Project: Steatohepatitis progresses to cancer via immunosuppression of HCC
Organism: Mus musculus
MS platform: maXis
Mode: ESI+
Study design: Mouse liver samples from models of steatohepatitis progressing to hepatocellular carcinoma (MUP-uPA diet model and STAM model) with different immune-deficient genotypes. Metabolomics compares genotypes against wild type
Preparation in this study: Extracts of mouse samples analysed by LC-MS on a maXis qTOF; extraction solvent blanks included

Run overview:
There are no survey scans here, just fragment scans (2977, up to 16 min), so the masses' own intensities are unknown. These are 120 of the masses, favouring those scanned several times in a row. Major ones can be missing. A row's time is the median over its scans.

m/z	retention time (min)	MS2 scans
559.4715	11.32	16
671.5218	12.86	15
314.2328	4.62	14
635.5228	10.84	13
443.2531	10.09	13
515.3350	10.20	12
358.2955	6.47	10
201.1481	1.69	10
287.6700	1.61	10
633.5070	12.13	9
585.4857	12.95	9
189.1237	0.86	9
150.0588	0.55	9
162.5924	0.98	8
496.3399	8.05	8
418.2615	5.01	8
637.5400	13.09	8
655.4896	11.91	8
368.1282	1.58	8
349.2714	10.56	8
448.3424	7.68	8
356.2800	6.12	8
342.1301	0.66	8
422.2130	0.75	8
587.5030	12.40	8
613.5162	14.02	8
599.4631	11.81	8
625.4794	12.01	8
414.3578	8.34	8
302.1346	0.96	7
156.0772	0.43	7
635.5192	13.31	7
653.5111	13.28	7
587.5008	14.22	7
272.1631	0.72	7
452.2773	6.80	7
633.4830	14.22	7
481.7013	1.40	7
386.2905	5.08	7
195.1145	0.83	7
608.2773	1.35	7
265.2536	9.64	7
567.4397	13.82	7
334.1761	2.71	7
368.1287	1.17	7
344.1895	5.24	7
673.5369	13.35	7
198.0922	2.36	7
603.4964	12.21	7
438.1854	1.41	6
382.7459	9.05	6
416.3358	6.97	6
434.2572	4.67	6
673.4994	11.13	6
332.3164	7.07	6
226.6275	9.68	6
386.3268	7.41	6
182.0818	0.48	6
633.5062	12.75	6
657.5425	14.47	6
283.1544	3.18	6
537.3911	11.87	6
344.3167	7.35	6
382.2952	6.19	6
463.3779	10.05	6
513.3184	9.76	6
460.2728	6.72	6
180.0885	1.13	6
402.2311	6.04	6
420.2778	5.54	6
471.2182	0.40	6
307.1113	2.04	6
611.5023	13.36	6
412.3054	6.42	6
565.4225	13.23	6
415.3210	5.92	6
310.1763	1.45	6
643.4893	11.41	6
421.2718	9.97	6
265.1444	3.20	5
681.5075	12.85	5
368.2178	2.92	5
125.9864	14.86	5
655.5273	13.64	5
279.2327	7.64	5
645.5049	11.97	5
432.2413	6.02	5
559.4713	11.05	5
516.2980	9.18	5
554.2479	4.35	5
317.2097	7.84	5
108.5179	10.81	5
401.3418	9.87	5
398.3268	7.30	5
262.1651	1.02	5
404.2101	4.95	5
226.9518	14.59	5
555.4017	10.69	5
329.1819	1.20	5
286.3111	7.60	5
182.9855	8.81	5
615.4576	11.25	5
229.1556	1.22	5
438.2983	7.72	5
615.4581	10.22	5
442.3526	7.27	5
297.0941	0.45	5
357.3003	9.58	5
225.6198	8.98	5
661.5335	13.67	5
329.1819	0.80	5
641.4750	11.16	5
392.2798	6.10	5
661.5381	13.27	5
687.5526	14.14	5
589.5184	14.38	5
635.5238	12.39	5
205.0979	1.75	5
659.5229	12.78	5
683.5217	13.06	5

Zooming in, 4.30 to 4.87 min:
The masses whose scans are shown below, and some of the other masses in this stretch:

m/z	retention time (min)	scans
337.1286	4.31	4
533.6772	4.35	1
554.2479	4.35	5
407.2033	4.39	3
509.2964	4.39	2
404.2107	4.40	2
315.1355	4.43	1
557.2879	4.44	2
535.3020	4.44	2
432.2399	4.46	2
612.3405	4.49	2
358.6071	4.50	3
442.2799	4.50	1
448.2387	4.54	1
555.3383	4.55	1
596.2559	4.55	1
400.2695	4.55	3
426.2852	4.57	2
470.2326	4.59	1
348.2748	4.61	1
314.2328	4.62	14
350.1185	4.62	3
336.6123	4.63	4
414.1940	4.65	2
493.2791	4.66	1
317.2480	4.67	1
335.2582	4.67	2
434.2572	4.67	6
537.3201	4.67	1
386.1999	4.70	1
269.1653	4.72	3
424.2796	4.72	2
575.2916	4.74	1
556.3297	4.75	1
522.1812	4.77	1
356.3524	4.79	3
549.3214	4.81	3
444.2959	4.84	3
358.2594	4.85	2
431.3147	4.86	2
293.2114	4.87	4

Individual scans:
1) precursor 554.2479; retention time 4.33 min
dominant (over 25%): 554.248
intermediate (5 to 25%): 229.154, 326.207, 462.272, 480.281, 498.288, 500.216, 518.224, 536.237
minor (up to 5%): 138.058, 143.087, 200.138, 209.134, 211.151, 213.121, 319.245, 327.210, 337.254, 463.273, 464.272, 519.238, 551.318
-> Neutral losses: H2O to 536.237, 3 H2O to 500.216. No confident formula. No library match.

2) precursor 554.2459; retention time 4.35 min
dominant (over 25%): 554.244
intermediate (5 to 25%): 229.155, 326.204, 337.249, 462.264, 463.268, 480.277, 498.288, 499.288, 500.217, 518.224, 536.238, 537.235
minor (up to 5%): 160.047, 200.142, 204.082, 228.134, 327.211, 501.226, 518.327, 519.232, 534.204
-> Neutral losses: H2O to 536.238, 2 H2O to 518.224, 3 H2O to 500.217. No confident formula. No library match.

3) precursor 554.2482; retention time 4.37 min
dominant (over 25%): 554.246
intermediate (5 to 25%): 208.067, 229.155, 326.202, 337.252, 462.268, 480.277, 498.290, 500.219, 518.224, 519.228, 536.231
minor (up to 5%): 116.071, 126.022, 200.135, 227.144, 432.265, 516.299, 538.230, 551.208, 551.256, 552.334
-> Neutral losses: 3 H2O to 500.219. By mass alone: 116.071 C5H10NO2+. No confident formula. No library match.

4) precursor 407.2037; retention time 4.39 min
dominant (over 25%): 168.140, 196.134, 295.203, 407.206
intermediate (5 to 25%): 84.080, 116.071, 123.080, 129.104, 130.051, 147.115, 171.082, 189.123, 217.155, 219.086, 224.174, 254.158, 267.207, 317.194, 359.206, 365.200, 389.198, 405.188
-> Likely formula C18H34N2O4S2 ([M+H]+, ion C18H35N2O4S2+). Likely class: Carboxylic acids and derivatives. This scan alone may not settle the call.
Structure candidates for C18H34N2O4S2 [M+H]+, most likely first:
CSCCC(CCCCC(=O)NCCCCC(NC(C)=O)C(=O)O)SC (in silico) (10%)
other (90%)
Assigned peaks:
84.080 = C5H10N+
116.071 = C5H10NO2+
123.080 = C8H11O+
130.051 = C5H8NO3+
168.140 = C10H18NO+
189.123 = C8H17N2O3+
196.134 = C11H18NO2+
217.155 = C10H21N2O3+
254.158 = C14H24NOS+
267.207 = C15H27N2O2+
295.203 = C16H27N2O3+
407.206 = precursor

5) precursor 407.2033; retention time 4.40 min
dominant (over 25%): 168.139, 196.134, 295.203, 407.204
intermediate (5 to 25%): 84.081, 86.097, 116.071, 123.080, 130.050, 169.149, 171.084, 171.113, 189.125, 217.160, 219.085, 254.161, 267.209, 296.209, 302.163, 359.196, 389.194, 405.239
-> Likely formula C18H34N2O4S2 ([M+H]+, ion C18H35N2O4S2+). Likely class: Carboxylic acids and derivatives. This scan alone may not settle the call.
Structure candidates for C18H34N2O4S2 [M+H]+, most likely first:
CSCCC(CCCCC(=O)NCCCCC(NC(C)=O)C(=O)O)SC (in silico) (10%)
other (90%)
Assigned peaks:
84.081 = C5H10N+
86.097 = C5H12N+
116.071 = C5H10NO2+
123.080 = C8H11O+
130.050 = C5H8NO3+
168.139 = C10H18NO+
171.084 = C9H15OS+
171.113 = C8H15N2O2+
196.134 = C11H18NO2+
217.160 = C15H21O+
219.085 = C13H15OS+
267.209 = C15H27N2O2+
302.163 = C15H28NOS2+
389.194 = C18H33N2O3S2+
407.204 = precursor

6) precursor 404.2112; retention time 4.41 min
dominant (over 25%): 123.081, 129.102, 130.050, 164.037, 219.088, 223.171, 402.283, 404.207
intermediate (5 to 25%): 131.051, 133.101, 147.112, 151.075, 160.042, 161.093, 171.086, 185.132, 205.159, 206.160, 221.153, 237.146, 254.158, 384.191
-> Ion formula probably C19H34NO6S+. This scan alone may not settle the call.
Assigned peaks:
123.081 = C8H11O+
130.050 = C5H8NO3+
133.101 = C10H13+
151.075 = C9H11O2+
164.037 = C5H10NO3S+
185.132 = C14H17+
205.159 = C14H21O+
219.088 = C12H13NO3+•
221.153 = C14H21O2+
223.171 = C14H23O2+
254.158 = C14H24NOS+
404.207 = precursor

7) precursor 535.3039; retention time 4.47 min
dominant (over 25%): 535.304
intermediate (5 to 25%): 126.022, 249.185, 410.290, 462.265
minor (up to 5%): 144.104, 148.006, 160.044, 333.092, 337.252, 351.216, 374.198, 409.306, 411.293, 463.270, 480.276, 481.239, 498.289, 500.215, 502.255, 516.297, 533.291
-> Likely formula C25H46N2O8S ([M+H]+, ion C25H47N2O8S+).
Structure candidates for C25H46N2O8S [M+H]+, most likely first:
C[N+](C)(C)CC(CC(=O)[O-])OC(=O)CCCCCCCC=CCCCCCC(=O)NCCS(=O)(=O)O (in silico) (21%)
other (79%)
Assigned peaks:
126.022 = C2H8NO3S+
148.006 = C4H6NO3S+
160.044 = C6H10NO2S+
249.185 = C16H25O2+
351.216 = C20H31O5+
374.198 = C18H32NO5S+
409.306 = C23H41N2O4+
410.290 = C23H40NO5+
535.304 = precursor

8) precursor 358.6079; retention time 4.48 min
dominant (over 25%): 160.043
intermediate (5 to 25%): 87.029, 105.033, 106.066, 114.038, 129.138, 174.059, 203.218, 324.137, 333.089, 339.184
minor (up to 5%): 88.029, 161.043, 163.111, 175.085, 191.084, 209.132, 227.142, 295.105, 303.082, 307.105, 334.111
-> By mass alone: 129.138 C7H17N2+, 106.066 C7H8N+. No confident formula. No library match.

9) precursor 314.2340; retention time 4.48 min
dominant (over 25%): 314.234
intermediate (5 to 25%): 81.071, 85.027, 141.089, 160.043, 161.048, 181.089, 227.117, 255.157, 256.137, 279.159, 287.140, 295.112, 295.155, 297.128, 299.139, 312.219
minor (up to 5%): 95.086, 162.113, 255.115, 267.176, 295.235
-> Ion formula probably C17H32NO4+. This scan alone may not settle the call.

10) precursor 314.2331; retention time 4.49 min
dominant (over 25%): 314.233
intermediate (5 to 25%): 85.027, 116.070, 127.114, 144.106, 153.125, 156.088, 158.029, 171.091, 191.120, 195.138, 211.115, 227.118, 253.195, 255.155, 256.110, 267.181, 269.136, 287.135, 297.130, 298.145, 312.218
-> Ion formula probably C17H32NO4+.

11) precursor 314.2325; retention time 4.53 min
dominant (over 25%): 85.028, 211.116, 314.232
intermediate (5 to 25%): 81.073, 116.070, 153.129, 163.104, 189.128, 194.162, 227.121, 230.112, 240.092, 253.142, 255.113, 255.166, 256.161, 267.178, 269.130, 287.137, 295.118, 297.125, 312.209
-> Ion formula probably C17H32NO4+.

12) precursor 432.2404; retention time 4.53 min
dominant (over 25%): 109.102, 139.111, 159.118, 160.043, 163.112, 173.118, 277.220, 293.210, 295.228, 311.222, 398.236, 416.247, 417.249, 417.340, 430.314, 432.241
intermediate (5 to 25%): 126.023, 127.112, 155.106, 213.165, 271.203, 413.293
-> By mass alone: 173.118 C9H17O3+, 127.112 C8H15O+, 109.102 C8H13+. No confident formula. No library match.

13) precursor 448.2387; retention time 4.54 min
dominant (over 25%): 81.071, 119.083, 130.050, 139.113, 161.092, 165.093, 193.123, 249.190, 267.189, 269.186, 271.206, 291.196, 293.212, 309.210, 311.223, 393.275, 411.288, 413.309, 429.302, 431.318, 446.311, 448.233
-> By mass alone: 161.092 C6H13N2O3+, 139.113 C9H15O+, 130.050 C5H8NO3+. No confident formula. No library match.

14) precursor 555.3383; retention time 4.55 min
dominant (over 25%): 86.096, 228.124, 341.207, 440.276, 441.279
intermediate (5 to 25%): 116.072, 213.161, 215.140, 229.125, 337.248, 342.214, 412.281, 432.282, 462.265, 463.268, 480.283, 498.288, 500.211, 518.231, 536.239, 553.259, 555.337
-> Likely formula C27H46N4O8 ([M+H]+, ion C27H47N4O8+). Likely class: Carboxylic acids and derivatives.
Assigned peaks:
86.096 = C5H12N+
116.072 = C5H10NO2+
213.161 = C11H21N2O2+
215.140 = C10H19N2O3+
228.124 = C11H18NO4+
337.248 = C19H33N2O3+
341.207 = C17H29N2O5+
342.214 = C14H32NO8+
412.281 = C21H38N3O5+
440.276 = C22H38N3O6+
555.337 = precursor

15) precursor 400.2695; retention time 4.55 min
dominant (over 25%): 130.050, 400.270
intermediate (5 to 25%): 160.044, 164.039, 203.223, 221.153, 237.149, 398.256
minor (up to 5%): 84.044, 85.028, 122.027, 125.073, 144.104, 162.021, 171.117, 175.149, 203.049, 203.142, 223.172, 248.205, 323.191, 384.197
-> Ion formula probably C21H38NO6+.
Assigned peaks:
84.044 = C4H6NO+
85.028 = C4H5O2+
130.050 = C5H8NO3+
171.117 = C13H15+
175.149 = C13H19+
203.142 = C14H19O+
221.153 = C14H21O2+
237.149 = C14H21O3+
400.270 = precursor

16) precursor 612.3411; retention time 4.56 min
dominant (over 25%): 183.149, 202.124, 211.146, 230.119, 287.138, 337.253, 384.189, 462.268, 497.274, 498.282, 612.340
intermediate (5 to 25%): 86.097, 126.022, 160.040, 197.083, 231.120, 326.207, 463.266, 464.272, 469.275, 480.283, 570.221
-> Likely formula C32H45N5O7 ([M+H]+, ion C32H46N5O7+). This scan alone may not settle the call.
Assigned peaks:
86.097 = C5H12N+
160.040 = C9H6NO2+
183.149 = C10H19N2O+
197.083 = C11H9N4+
202.124 = C13H16NO+
230.119 = C14H16NO2+
287.138 = C16H19N2O3+
326.207 = C16H28N3O4+
337.253 = C24H33O+
384.189 = C16H26N5O6+
463.266 = C24H37N3O6+•
464.272 = C31H34N3O+
469.275 = C30H35N3O2+•
480.283 = C23H38N5O6+
497.274 = C27H37N4O5+
498.282 = C29H40NO6+

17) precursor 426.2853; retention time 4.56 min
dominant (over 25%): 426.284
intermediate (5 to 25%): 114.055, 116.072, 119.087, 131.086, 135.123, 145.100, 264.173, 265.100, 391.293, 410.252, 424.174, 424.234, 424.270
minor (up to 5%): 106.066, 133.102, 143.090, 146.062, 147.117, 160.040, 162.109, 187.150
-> Ion formula probably C23H40NO6+.

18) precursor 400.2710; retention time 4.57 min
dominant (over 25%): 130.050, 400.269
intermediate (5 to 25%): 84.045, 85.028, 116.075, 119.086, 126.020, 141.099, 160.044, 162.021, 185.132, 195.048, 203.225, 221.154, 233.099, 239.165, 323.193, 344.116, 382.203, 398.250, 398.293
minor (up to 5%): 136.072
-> Ion formula probably C21H38NO6+. This scan alone may not settle the call.
Assigned peaks:
84.045 = C4H6NO+
85.028 = C4H5O2+
119.086 = C9H11+
130.050 = C5H8NO3+
185.132 = C14H17+
221.154 = C14H21O2+
239.165 = C14H23O3+
400.269 = precursor

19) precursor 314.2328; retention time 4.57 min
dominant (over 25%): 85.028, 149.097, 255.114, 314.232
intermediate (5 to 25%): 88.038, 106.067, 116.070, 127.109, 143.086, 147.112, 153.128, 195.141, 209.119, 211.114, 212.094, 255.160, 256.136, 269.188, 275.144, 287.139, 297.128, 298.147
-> Ion formula probably C17H32NO4+.

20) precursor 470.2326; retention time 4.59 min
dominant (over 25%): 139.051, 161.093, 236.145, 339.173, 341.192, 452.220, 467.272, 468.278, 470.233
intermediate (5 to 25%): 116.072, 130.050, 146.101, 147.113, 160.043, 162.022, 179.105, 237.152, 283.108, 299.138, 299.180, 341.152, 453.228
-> Neutral losses: C5H7NO3 to 341.192. By mass alone: 130.050 C5H8NO3+, 116.072 C5H10NO2+. No confident formula. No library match.

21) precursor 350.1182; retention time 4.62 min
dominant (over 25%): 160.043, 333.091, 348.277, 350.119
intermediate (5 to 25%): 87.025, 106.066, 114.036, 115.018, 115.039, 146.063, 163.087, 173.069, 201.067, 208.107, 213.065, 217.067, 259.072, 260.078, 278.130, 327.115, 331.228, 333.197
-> [M+H]+ of C16H19N3O4S; a weak lead is Ampicillin, CC1(C)SC2C(NC(=O)C(N)c3ccccc3)C(=O)N2C1C(=O)O or something close to it.
Structure candidates for C16H19N3O4S [M+H]+, most likely first:
Ampicillin, CC1(C)SC2C(NC(=O)C(N)c3ccccc3)C(=O)N2C1C(=O)O (42%)
CC1(C)SC(=O)C(NC(=O)C(N)c2ccccc2)=CNC1C(=O)O (6%)
CC1(C)SC2C(C(=O)O)N=C(C(N)c3ccccc3)N2C1C(=O)O (4%)
CC1(C)SC2(N)C(C(=O)C(N)c3ccccc3)C(=O)N2C1C(=O)O (3%)
other (45%)
Assigned peaks:
87.025 = C4H7S+
106.066 = C7H8N+
115.039 = C5H7O3+
146.063 = C6H12NOS+
160.043 = C6H10NO2S+
163.087 = C9H11N2O+
201.067 = C11H9N2O2+
208.107 = C10H14N3O2+
213.065 = C12H9N2O2+
217.067 = C13H13OS+
259.072 = C13H11N2O4+
278.130 = C14H20N3OS+
333.091 = C16H17N2O4S+
350.119 = precursor

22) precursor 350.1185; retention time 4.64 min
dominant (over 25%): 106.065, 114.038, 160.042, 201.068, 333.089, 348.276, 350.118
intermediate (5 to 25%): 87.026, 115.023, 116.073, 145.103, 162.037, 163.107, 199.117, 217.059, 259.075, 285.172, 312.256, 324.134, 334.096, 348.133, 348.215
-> [M+H]+ of C16H19N3O4S; a weak lead is Ampicillin, CC1(C)SC2C(NC(=O)C(N)c3ccccc3)C(=O)N2C1C(=O)O or something close to it. This scan alone may not settle the call.
Structure candidates for C16H19N3O4S [M+H]+, most likely first:
Ampicillin, CC1(C)SC2C(NC(=O)C(N)c3ccccc3)C(=O)N2C1C(=O)O (41%)
CC1(C)SC(=O)C(NC(=O)C(N)c2ccccc2)=CNC1C(=O)O (5%)
CC1(C)SC2C(C(=O)O)N=C(C(N)c3ccccc3)N2C1C(=O)O (4%)
CC1(C)SC2(N)C(C(=O)C(N)c3ccccc3)C(=O)N2C1C(=O)O (3%)
other (47%)
Assigned peaks:
87.026 = C4H7S+
106.065 = C7H8N+
114.038 = C5H8NS+
160.042 = C6H10NO2S+
162.037 = C9H8NS+
259.075 = C10H15N2O4S+
333.089 = C16H17N2O4S+
350.118 = precursor

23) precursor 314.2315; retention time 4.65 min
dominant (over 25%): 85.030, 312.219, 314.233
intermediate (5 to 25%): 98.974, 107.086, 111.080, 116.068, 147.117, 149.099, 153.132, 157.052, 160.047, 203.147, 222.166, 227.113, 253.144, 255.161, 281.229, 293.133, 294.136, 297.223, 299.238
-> Ion formula probably C17H32NO4+. This scan alone may not settle the call.

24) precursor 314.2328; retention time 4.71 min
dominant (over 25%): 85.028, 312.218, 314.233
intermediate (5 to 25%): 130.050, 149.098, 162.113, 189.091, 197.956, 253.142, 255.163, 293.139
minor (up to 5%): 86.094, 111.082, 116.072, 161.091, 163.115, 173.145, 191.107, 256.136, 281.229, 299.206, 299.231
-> Ion formula probably C17H32NO4+.

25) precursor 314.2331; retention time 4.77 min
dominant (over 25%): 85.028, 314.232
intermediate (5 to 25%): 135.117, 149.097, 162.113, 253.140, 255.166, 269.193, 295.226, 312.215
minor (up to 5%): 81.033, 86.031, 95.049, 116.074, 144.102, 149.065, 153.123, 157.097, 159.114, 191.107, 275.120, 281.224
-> Ion formula probably C17H32NO4+.

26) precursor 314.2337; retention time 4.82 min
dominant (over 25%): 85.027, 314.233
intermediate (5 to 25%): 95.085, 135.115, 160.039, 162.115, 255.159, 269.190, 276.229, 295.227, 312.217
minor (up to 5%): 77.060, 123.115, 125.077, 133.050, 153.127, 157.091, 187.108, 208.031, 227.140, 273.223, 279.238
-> Ion formula probably C17H32NO4+. This scan alone may not settle the call.

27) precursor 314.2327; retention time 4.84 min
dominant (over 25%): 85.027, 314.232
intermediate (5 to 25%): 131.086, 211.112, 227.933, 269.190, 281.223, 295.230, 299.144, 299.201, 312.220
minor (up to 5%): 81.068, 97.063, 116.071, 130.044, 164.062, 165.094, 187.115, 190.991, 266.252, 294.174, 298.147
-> Ion formula probably C17H32NO4+.

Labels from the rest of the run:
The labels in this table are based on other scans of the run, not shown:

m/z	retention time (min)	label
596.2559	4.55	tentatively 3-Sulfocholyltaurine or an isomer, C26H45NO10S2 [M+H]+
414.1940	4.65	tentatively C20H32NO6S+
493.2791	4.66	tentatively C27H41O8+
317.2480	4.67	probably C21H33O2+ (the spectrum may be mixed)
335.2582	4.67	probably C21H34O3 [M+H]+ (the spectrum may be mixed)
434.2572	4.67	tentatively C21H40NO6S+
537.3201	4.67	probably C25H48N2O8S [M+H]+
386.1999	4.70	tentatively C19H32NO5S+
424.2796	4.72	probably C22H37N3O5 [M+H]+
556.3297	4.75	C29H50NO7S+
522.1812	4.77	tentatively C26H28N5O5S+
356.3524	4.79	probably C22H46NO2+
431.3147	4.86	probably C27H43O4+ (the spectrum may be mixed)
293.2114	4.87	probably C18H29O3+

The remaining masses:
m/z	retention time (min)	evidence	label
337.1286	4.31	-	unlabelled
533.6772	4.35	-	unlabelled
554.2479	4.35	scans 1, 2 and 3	unlabelled
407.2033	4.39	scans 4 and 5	probably C18H34N2O4S2 [M+H]+
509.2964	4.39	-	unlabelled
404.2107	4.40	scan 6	tentatively C19H34NO6S+
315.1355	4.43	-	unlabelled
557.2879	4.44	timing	probably [M+Na]+ of the molecule that gives 535.3020 (C25H46N2O8S)
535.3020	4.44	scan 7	probably C25H46N2O8S [M+H]+
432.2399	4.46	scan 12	unlabelled
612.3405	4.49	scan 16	probably C32H45N5O7 [M+H]+
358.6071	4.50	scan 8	unlabelled
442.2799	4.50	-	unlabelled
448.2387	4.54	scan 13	unlabelled
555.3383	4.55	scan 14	probably C27H46N4O8 [M+H]+
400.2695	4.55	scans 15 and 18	tentatively C21H38NO6+
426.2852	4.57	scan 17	tentatively C23H40NO6+
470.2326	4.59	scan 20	unlabelled
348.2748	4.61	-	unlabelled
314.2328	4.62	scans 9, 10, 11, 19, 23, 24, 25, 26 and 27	tentatively C17H32NO4+
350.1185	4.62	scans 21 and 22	tentatively Ampicillin or an isomer, C16H19N3O4S [M+H]+
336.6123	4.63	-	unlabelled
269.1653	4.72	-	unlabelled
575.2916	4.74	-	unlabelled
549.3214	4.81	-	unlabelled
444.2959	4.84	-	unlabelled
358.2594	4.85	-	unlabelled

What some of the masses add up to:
- At 4.44 min, 2 masses probably come from one molecule, C25H46N2O8S: 535.3020 [M+H]+ and 557.2879 [M+Na]+.